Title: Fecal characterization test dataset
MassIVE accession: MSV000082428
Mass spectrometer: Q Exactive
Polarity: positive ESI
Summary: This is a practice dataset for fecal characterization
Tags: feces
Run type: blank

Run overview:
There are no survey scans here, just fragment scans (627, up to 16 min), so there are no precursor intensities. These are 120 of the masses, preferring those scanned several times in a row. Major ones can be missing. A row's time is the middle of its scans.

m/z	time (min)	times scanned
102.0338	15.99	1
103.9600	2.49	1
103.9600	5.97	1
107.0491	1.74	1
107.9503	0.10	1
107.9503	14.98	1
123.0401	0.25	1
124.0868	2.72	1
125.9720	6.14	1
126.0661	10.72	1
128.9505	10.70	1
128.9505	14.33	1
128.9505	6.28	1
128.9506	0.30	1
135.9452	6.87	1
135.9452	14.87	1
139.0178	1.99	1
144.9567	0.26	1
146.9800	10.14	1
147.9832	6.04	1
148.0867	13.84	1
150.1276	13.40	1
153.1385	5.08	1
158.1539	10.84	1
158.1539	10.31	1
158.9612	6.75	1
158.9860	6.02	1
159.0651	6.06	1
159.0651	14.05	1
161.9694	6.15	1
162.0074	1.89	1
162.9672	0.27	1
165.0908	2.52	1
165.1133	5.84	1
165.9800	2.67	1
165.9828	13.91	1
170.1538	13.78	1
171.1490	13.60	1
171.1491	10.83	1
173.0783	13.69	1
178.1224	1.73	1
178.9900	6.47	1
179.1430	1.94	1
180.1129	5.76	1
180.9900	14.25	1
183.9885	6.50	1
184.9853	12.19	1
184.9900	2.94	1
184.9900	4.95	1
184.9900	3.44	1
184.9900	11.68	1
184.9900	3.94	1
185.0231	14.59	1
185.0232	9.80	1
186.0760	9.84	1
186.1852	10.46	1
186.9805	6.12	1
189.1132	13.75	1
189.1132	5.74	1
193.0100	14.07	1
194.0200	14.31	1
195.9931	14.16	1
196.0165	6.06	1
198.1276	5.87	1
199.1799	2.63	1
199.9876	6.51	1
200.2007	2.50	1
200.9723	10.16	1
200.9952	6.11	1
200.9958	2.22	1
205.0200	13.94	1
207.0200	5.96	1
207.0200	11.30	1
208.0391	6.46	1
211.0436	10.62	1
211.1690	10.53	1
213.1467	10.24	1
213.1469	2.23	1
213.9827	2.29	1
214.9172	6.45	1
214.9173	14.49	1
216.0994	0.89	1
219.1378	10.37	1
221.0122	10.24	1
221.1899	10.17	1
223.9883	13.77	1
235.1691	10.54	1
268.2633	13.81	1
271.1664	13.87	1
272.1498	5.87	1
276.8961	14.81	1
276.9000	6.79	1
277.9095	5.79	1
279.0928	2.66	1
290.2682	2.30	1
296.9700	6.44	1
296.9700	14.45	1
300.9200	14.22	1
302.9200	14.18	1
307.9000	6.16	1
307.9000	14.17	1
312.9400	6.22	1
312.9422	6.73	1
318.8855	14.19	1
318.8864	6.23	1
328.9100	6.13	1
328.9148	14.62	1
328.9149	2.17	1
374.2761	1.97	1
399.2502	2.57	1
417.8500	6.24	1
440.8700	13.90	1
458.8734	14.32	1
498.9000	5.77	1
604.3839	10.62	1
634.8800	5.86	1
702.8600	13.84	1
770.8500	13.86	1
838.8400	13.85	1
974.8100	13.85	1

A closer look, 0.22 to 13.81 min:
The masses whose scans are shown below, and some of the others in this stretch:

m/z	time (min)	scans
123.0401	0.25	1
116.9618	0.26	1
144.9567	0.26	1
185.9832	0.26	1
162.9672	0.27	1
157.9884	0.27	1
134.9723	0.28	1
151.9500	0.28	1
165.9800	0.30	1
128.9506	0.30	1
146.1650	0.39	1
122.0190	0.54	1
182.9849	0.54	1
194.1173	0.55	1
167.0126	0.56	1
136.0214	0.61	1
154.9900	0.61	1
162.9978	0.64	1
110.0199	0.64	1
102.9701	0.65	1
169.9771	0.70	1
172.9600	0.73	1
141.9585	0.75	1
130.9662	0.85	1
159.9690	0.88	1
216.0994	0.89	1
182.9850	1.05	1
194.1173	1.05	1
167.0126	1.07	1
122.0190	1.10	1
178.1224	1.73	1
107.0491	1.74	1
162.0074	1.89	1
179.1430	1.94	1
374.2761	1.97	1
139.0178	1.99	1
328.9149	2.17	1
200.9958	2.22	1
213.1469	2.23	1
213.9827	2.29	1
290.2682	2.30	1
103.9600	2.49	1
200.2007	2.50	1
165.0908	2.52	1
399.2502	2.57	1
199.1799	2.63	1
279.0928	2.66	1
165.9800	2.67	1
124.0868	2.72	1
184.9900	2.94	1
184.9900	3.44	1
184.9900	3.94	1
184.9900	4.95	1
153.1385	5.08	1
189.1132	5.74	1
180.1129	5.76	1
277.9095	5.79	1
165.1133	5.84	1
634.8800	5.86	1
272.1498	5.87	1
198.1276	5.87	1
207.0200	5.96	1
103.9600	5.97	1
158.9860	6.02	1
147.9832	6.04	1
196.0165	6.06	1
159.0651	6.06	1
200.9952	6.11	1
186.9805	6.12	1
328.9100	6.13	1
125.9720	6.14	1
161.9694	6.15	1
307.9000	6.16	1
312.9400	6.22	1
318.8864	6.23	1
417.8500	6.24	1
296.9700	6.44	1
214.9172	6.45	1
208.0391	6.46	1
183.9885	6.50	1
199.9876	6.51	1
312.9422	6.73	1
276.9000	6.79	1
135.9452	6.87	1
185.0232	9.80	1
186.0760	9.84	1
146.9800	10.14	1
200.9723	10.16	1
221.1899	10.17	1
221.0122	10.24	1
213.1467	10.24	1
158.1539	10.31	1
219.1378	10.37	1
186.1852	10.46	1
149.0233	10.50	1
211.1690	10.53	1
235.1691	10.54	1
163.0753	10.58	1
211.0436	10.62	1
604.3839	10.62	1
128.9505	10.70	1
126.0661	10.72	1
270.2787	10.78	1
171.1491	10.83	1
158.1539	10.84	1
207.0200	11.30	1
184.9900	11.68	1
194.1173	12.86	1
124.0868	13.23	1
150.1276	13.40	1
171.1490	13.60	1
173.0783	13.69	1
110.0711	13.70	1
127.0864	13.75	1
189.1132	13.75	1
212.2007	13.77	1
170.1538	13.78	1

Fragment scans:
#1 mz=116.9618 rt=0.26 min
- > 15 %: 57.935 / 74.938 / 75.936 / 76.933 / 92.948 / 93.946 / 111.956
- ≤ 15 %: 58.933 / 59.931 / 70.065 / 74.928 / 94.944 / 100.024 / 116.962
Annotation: Likely inorganic or metal-containing ion.

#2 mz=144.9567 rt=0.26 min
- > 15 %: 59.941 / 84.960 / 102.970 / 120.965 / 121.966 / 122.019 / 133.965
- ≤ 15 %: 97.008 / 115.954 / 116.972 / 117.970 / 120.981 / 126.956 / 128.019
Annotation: Likely inorganic or metal-containing ion.

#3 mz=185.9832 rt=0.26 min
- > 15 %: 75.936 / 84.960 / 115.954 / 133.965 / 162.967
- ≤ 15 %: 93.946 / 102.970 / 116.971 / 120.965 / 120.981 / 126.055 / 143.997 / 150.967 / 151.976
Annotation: Likely inorganic or metal-containing ion.

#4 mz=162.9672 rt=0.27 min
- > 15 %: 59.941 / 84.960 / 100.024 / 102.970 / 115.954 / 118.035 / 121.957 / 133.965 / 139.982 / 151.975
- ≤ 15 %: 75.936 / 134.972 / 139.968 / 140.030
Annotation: Likely inorganic or metal-containing ion.

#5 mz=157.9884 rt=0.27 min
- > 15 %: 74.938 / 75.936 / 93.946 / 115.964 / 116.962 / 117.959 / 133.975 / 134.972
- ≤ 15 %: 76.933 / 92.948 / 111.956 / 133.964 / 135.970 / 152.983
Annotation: Likely inorganic or metal-containing ion.

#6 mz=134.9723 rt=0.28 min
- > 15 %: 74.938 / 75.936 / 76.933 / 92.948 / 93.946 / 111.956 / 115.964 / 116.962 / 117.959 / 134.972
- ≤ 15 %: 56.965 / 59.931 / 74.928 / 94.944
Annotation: Likely inorganic or metal-containing ion.

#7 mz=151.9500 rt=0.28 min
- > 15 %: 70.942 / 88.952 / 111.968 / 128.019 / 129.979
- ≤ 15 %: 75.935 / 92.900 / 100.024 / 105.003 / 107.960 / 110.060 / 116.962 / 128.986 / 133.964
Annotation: Likely inorganic or metal-containing ion.

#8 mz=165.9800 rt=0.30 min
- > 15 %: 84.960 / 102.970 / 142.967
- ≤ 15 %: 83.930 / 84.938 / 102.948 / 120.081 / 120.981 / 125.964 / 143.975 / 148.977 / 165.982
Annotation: Likely inorganic or metal-containing ion.

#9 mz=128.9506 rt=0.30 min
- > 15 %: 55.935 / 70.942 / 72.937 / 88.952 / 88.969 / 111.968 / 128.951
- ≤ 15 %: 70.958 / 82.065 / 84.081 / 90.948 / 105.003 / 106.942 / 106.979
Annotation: Likely inorganic or metal-containing ion.

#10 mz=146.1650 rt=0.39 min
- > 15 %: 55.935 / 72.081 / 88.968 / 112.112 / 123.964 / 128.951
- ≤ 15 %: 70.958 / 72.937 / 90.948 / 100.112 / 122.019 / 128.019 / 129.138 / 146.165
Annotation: The ion is C7H20N3+. Some main peaks are unassigned, so the spectrum may be mixed.

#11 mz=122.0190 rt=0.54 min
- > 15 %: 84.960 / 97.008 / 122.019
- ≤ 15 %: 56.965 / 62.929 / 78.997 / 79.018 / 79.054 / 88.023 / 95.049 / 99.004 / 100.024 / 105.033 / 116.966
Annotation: No annotation.

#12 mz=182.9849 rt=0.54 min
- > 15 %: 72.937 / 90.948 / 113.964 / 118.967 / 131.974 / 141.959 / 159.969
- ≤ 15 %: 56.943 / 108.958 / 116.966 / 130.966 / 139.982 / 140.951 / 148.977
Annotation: Likely inorganic or metal-containing ion.

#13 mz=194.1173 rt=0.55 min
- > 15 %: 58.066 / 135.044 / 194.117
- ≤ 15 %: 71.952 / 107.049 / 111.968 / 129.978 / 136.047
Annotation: Tentatively (4-carboxyphenyl)methyl-trimethylazanium, C[N+](C)(C)Cc1ccc(C(=O)O)cc1 or a related isomer (C11H16NO2, [M]+).
Assigned peaks:
- m/z 194.117 C11H16NO2+ precursor
- m/z 135.044 C8H7O2+ (C3H9N lost)
- m/z 107.049 C7H7O+ (C4H9NO lost)
- m/z 58.066 C3H8N+
Possible structures for C11H16NO2 [M]+ (probability):
- 0.35 (4-carboxyphenyl)methyl-trimethylazanium, C[N+](C)(C)Cc1ccc(C(=O)O)cc1
- 0.06 (3-carboxyphenyl)methyl-trimethylazanium, C[N+](C)(C)Cc1cccc(C(=O)O)c1
- 0.59 other

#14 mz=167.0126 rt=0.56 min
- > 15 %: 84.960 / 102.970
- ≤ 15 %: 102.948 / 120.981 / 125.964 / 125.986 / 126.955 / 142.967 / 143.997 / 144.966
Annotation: Likely inorganic or metal-containing ion.

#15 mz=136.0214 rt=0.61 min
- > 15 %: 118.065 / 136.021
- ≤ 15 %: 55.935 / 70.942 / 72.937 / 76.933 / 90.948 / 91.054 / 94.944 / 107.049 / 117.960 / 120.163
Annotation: Unassigned.

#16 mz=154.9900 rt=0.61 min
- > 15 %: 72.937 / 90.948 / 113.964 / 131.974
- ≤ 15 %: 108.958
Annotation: Likely inorganic or metal-containing ion.

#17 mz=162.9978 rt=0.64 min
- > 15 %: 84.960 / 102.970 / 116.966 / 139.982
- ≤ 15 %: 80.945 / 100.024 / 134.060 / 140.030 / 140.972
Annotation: Likely inorganic or metal-containing ion.

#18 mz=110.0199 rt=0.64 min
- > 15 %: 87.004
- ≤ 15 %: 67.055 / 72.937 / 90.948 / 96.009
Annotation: Likely inorganic or metal-containing ion. A better scan would help confirm this.

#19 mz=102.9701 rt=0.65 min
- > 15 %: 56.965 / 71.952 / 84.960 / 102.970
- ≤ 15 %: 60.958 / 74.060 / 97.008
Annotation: Likely inorganic or metal-containing ion.

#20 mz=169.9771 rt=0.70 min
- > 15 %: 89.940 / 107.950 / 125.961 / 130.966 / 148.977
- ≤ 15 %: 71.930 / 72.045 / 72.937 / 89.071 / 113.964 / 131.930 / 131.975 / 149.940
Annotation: Likely inorganic or metal-containing ion.

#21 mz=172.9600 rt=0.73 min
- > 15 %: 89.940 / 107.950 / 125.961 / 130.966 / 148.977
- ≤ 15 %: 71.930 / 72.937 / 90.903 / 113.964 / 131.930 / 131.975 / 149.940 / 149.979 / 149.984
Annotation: Likely inorganic or metal-containing ion.

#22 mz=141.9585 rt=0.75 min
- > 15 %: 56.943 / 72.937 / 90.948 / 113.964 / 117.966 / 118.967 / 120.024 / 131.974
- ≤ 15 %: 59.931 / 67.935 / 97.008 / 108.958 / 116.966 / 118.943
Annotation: Likely inorganic or metal-containing ion.

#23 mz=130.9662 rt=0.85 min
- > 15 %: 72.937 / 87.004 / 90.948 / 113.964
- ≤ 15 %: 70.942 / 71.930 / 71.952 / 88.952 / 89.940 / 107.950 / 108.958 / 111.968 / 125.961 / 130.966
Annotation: Likely inorganic or metal-containing ion.

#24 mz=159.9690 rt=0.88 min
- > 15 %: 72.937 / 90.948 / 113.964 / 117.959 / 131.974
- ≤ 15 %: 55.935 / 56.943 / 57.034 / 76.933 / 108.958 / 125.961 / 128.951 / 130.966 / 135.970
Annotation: Likely inorganic or metal-containing ion.

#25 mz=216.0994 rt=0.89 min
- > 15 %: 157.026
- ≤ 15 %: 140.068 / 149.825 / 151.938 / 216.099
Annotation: Ion C11H15NNaO2+, likely [M+Na]+ of C11H15NO2; structure open.
Assigned peaks:
- m/z 216.099 C11H15NNaO2+ precursor
- m/z 157.026 C8H6NaO2+ (C3H9N lost)
- m/z 140.068 C5H11NNaO2+ (C6H4 lost)

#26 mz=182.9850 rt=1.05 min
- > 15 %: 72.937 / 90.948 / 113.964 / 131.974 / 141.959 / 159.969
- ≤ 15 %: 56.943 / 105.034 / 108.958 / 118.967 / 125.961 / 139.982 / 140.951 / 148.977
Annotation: Likely inorganic or metal-containing ion.

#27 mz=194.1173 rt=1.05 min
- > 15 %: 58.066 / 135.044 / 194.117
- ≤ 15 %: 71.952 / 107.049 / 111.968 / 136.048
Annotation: Tentatively (4-carboxyphenyl)methyl-trimethylazanium, C[N+](C)(C)Cc1ccc(C(=O)O)cc1 or a related isomer (C11H16NO2, [M]+).
Assigned peaks:
- m/z 194.117 C11H16NO2+ precursor
- m/z 135.044 C8H7O2+ (C3H9N lost)
- m/z 107.049 C7H7O+ (C4H9NO lost)
- m/z 58.066 C3H8N+
Possible structures for C11H16NO2 [M]+ (probability):
- 0.35 (4-carboxyphenyl)methyl-trimethylazanium, C[N+](C)(C)Cc1ccc(C(=O)O)cc1
- 0.06 (3-carboxyphenyl)methyl-trimethylazanium, C[N+](C)(C)Cc1cccc(C(=O)O)c1
- 0.59 other

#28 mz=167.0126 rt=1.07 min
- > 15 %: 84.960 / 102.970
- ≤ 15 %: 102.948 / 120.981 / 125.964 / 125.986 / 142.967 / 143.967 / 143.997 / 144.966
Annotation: Likely inorganic or metal-containing ion.

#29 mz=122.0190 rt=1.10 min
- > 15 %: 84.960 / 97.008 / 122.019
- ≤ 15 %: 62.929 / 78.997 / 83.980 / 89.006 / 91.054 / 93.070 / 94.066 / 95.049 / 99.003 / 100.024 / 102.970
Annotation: Probably not a sample metabolite as such: magnesium adduct ion, MgC3H7O2Na+. A better scan would help confirm this.

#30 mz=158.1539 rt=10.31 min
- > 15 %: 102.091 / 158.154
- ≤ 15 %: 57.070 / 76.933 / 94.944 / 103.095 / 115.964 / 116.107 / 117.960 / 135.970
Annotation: Ion C9H20NO+, likely [M+H]+ of C9H19NO; structure open.
Assigned peaks:
- m/z 158.154 C9H20NO+ precursor
- m/z 102.091 C5H12NO+ (C4H8 lost)
- m/z 57.070 C4H9+

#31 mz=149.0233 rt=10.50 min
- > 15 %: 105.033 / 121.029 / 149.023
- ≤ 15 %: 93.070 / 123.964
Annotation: The ion is C8H5O3+.
Assigned peaks:
- m/z 149.023 C8H5O3+ precursor
- m/z 121.029 C7H5O2+ (CO lost)
- m/z 105.033 C7H5O+ (CO2 lost)

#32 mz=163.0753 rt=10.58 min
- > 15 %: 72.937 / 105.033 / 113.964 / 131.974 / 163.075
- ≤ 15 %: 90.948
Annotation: The ion is C10H11O2+.
Assigned peaks:
- m/z 163.075 C10H11O2+ precursor
- m/z 105.033 C7H5O+ (C3H6O lost)

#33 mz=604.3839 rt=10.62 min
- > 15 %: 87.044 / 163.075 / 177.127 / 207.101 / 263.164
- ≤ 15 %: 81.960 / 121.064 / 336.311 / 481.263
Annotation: [M+NH4]+ of C34H50O8: Cc1cc(CCC(=O)OCCOCCOCCOC(=O)CCc2cc(C)c(O)c(C(C)(C)C)c2)cc(C(C)(C)C)c1O, or an isomer much like it.
Assigned peaks:
- m/z 263.164 C16H23O3+
- m/z 207.101 C12H15O3+
- m/z 177.127 C12H17O+
- m/z 163.075 C10H11O2+
- m/z 121.064 C8H9O+
- m/z 87.044 C4H7O2+
Possible structures for C34H50O8 [M+NH4]+ (probability):
- 0.42 Cc1cc(CCC(=O)OCCOCCOCCOC(=O)CCc2cc(C)c(O)c(C(C)(C)C)c2)cc(C(C)(C)C)c1O
- 0.58 other

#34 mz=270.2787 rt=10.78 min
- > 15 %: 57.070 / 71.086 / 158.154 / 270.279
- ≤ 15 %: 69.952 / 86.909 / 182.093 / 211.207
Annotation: Ion C17H36NO+, likely [M+H]+ of C17H35NO; structure open.
Assigned peaks:
- m/z 270.279 C17H36NO+ precursor
- m/z 158.154 C9H20NO+
- m/z 71.086 C5H11+
- m/z 57.070 C4H9+
Possible structures for C17H35NO [M+H]+ (probability):
- 0.15 N,N-bis(2-ethylhexyl)formamide, CCCCC(CC)CN(C=O)CC(CC)CCCC
- 0.06 N,N-dioctylformamide, CCCCCCCCN(C=O)CCCCCCCC
- 0.04 N-octylnonanamide, CCCCCCCCNC(=O)CCCCCCCC
- 0.75 other

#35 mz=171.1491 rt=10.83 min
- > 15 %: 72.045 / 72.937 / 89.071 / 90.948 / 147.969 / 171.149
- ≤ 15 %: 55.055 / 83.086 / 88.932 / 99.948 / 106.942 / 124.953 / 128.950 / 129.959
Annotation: Ion C9H19N2O+, likely [M+H]+ of C9H18N2O; structure open.
Assigned peaks:
- m/z 171.149 C9H19N2O+ precursor
- m/z 89.071 C3H9N2O+ (C6H10 lost)
- m/z 83.086 C6H11+ (C3H8N2O lost)
- m/z 72.045 C3H6NO+ (C6H13N lost)
- m/z 55.055 C4H7+
Possible structures for C9H18N2O [M+H]+ (probability):
- 0.29 3-Cyclohexyl-1,1-dimethylurea, CN(C)C(=O)NC1CCCCC1
- 0.71 other

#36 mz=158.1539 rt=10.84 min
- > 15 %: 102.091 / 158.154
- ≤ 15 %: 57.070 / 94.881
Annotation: Ion C9H20NO+, likely [M+H]+ of C9H19NO; structure open.
Assigned peaks:
- m/z 158.154 C9H20NO+ precursor
- m/z 102.091 C5H12NO+ (C4H8 lost)
- m/z 57.070 C4H9+
Possible structures for C9H19NO [M+H]+ (probability):
- 0.09 N-tert-butyl-2,2-dimethylpropanamide, CC(C)(C)NC(=O)C(C)(C)C
- 0.05 1-(tert-butylamino)pentan-2-one, CCCC(=O)CNC(C)(C)C
- 0.04 3-(tert-butylamino)pentan-2-one, CCC(NC(C)(C)C)C(C)=O
- 0.82 other

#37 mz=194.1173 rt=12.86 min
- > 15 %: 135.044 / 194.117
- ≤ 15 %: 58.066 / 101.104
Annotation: Ion C11H16NO2+, likely [M+H]+ of C11H15NO2; structure open.
Assigned peaks:
- m/z 194.117 C11H16NO2+ precursor
- m/z 135.044 C8H7O2+ (C3H9N lost)
- m/z 58.066 C3H8N+
Possible structures for C11H15NO2 [M+H]+ (probability):
- 0.12 1,3-Benzodioxolylbutanamine, CCC(N)Cc1ccc2c(c1)OCO2
- 0.07 CNC(C)Cc1cccc(C(=O)O)c1 (in silico)
- 0.03 4-[[ethyl(methyl)amino]methyl]benzoic acid, CCN(C)Cc1ccc(C(=O)O)cc1
- 0.78 other

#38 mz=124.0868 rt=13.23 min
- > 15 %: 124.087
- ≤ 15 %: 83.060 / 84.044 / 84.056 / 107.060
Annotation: The ion is C6H10N3+.
Assigned peaks:
- m/z 124.087 C6H10N3+ precursor
- m/z 107.060 C6H7N2+ (NH3 lost)
- m/z 84.056 C3H6N3+ (C3H4 lost)
- m/z 83.060 C4H7N2+ (C2H3N lost)

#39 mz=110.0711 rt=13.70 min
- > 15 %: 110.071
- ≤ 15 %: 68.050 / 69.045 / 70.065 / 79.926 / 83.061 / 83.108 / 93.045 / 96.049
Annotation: The ion is C5H8N3+.
Assigned peaks:
- m/z 110.071 C5H8N3+ precursor
- m/z 93.045 C5H5N2+ (NH3 lost)
- m/z 83.061 C4H7N2+ (HCN lost)
- m/z 70.065 C4H8N+ (CN2 lost)
- m/z 69.045 C3H5N2+ (C2H3N lost)
- m/z 68.050 C4H6N+ (CH2N2 lost)

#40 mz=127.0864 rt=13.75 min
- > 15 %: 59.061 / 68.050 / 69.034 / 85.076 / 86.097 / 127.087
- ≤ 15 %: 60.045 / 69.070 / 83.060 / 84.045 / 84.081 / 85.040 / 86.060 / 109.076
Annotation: The ion is C6H11N2O+.
Assigned peaks:
- m/z 127.087 C6H11N2O+ precursor
- m/z 109.076 C6H9N2+ (H2O lost)
- m/z 86.060 C4H8NO+ (C2H3N lost)
- m/z 85.076 C4H9N2+ (C2H2O lost)
- m/z 85.040 C3H5N2O+ (C3H6 lost)
- m/z 84.081 C5H10N+ (HNCO lost)
- m/z 84.045 C4H6NO+ (C2H5N lost)
- m/z 83.060 C4H7N2+ (C2H4O lost)
- m/z 69.070 C5H9+ (CH2N2O lost)
- m/z 69.034 C4H5O+ (C2H6N2 lost)
- m/z 68.050 C4H6N+ (C2H5NO lost)
- m/z 60.045 C2H6NO+ (C4H5N lost)
- m/z 59.061 C2H7N2+ (C4H4O lost)

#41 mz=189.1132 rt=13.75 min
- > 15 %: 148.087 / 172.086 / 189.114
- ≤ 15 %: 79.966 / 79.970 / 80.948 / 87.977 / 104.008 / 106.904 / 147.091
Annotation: The ion is C10H13N4+.
Assigned peaks:
- m/z 189.114 C10H13N4+ precursor
- m/z 172.086 C10H10N3+ (NH3 lost)
- m/z 148.087 C8H10N3+ (C2H3N lost)
- m/z 147.091 C9H11N2+ (CH2N2 lost)

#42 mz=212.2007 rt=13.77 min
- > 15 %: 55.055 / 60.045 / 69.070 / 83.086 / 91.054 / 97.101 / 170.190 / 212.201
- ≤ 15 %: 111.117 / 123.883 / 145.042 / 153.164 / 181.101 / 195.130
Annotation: The ion is C13H26NO+.
Assigned peaks:
- m/z 212.201 C13H26NO+ precursor
- m/z 170.190 C11H24N+ (C2H2O lost)
- m/z 153.164 C11H21+ (C2H5NO lost)
- m/z 111.117 C8H15+
- m/z 97.101 C7H13+
- m/z 91.054 C7H7+
- m/z 83.086 C6H11+
- m/z 69.070 C5H9+
- m/z 60.045 C2H6NO+
- m/z 55.055 C4H7+

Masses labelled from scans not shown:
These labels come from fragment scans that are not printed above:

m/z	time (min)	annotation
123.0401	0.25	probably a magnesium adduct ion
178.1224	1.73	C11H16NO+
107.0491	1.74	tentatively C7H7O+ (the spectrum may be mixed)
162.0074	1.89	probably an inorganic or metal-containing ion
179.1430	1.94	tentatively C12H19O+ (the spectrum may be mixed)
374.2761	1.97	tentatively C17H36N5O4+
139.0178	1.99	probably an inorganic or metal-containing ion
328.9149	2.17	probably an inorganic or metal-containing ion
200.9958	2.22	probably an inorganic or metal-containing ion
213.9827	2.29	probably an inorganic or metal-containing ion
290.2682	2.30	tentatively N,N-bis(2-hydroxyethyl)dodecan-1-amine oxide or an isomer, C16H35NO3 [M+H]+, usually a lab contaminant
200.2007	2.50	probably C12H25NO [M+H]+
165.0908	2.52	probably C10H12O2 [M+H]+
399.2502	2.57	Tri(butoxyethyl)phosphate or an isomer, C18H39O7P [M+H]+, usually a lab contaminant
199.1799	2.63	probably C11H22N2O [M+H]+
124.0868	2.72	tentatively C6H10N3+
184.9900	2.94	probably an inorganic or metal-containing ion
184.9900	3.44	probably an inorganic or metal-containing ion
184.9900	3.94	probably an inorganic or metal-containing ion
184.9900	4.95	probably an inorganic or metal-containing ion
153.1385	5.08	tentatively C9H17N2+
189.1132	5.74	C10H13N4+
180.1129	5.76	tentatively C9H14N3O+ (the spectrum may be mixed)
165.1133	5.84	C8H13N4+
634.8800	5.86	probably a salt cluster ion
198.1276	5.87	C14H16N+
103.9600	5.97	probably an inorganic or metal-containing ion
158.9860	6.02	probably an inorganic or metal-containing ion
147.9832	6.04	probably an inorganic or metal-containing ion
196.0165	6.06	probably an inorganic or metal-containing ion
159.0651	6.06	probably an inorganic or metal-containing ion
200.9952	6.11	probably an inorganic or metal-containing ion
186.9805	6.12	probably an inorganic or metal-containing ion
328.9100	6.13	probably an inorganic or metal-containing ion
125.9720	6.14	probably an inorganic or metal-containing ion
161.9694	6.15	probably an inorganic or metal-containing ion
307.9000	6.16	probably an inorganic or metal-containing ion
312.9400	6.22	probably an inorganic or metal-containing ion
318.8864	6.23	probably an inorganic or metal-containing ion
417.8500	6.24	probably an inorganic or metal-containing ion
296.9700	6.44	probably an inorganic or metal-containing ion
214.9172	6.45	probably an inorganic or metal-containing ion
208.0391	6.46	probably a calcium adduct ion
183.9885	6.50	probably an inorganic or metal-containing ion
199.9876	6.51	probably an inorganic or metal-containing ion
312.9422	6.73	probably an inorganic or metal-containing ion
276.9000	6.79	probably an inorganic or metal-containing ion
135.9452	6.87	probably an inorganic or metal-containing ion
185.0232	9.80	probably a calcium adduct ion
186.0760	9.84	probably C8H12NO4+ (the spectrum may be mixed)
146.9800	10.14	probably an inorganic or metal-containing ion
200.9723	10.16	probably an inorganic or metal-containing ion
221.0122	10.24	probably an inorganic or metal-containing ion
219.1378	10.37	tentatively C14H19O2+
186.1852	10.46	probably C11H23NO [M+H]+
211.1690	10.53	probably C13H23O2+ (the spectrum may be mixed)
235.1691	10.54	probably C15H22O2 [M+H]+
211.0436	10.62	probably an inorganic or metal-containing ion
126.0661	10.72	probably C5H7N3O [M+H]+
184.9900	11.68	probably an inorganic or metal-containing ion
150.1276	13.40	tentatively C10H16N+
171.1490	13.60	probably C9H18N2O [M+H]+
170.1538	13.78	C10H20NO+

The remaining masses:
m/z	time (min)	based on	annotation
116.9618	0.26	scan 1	probably an inorganic or metal-containing ion
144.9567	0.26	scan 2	probably an inorganic or metal-containing ion
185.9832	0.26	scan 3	probably an inorganic or metal-containing ion
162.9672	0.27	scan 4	probably an inorganic or metal-containing ion
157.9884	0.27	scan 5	probably an inorganic or metal-containing ion
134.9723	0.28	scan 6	probably an inorganic or metal-containing ion
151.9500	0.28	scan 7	probably an inorganic or metal-containing ion
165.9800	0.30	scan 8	probably an inorganic or metal-containing ion
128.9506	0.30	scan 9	probably an inorganic or metal-containing ion
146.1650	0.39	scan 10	probably C7H20N3+ (the spectrum may be mixed)
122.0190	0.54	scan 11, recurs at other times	unlabelled (perhaps background, or a peak's tail)
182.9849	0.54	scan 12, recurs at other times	probably an inorganic or metal-containing ion (perhaps background, or a peak's tail)
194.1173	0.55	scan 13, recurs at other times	tentatively (4-carboxyphenyl)methyl-trimethylazanium or an isomer, C11H16NO2 [M]+, usually a lab contaminant (perhaps background, or a peak's tail)
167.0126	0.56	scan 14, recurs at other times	probably an inorganic or metal-containing ion (perhaps background, or a peak's tail)
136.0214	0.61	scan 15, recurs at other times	unlabelled (perhaps background, or a peak's tail)
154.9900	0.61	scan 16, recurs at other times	probably an inorganic or metal-containing ion (perhaps background, or a peak's tail)
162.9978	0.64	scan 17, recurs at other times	probably an inorganic or metal-containing ion (perhaps background, or a peak's tail)
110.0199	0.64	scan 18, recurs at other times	probably an inorganic or metal-containing ion (perhaps background, or a peak's tail)
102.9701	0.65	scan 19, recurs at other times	probably an inorganic or metal-containing ion (perhaps background, or a peak's tail)
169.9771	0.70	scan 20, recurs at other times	probably an inorganic or metal-containing ion (perhaps background, or a peak's tail)
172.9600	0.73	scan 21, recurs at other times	probably an inorganic or metal-containing ion (perhaps background, or a peak's tail)
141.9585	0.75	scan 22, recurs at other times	probably an inorganic or metal-containing ion (perhaps background, or a peak's tail)
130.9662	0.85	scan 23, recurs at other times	probably an inorganic or metal-containing ion (perhaps background, or a peak's tail)
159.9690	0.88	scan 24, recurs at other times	probably an inorganic or metal-containing ion (perhaps background, or a peak's tail)
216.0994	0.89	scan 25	probably C11H15NO2 [M+Na]+
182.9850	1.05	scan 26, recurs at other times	probably an inorganic or metal-containing ion (perhaps background, or a peak's tail)
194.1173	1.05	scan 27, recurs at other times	tentatively (4-carboxyphenyl)methyl-trimethylazanium or an isomer, C11H16NO2 [M]+, usually a lab contaminant (perhaps background, or a peak's tail)
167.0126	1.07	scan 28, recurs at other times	probably an inorganic or metal-containing ion (perhaps background, or a peak's tail)
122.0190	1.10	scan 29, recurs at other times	probably a magnesium adduct ion (perhaps background, or a peak's tail)
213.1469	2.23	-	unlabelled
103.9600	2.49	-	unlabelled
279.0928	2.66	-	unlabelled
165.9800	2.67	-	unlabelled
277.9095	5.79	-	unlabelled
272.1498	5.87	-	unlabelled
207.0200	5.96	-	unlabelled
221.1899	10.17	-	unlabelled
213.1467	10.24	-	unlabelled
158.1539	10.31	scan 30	probably C9H19NO [M+H]+
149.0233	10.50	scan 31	C8H5O3+
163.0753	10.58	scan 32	C10H11O2+
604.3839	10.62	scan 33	Cc1cc(CCC(=O)OCCOCCOCCOC(=O)CCc2cc(C)c(O)c(C(C)(C)C)c2)cc(C(C)(C)C)c1O or an isomer, C34H50O8 [M+NH4]+, usually a lab contaminant
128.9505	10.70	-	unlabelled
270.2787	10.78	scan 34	probably C17H35NO [M+H]+
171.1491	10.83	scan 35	probably C9H18N2O [M+H]+
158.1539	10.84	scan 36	probably C9H19NO [M+H]+
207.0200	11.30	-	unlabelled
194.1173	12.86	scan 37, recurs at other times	probably C11H15NO2 [M+H]+ (perhaps background, or a peak's tail)
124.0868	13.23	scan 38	C6H10N3+
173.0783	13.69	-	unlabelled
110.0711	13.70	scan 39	C5H8N3+
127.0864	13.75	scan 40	C6H11N2O+
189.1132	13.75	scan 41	C10H13N4+
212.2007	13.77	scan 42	C13H26NO+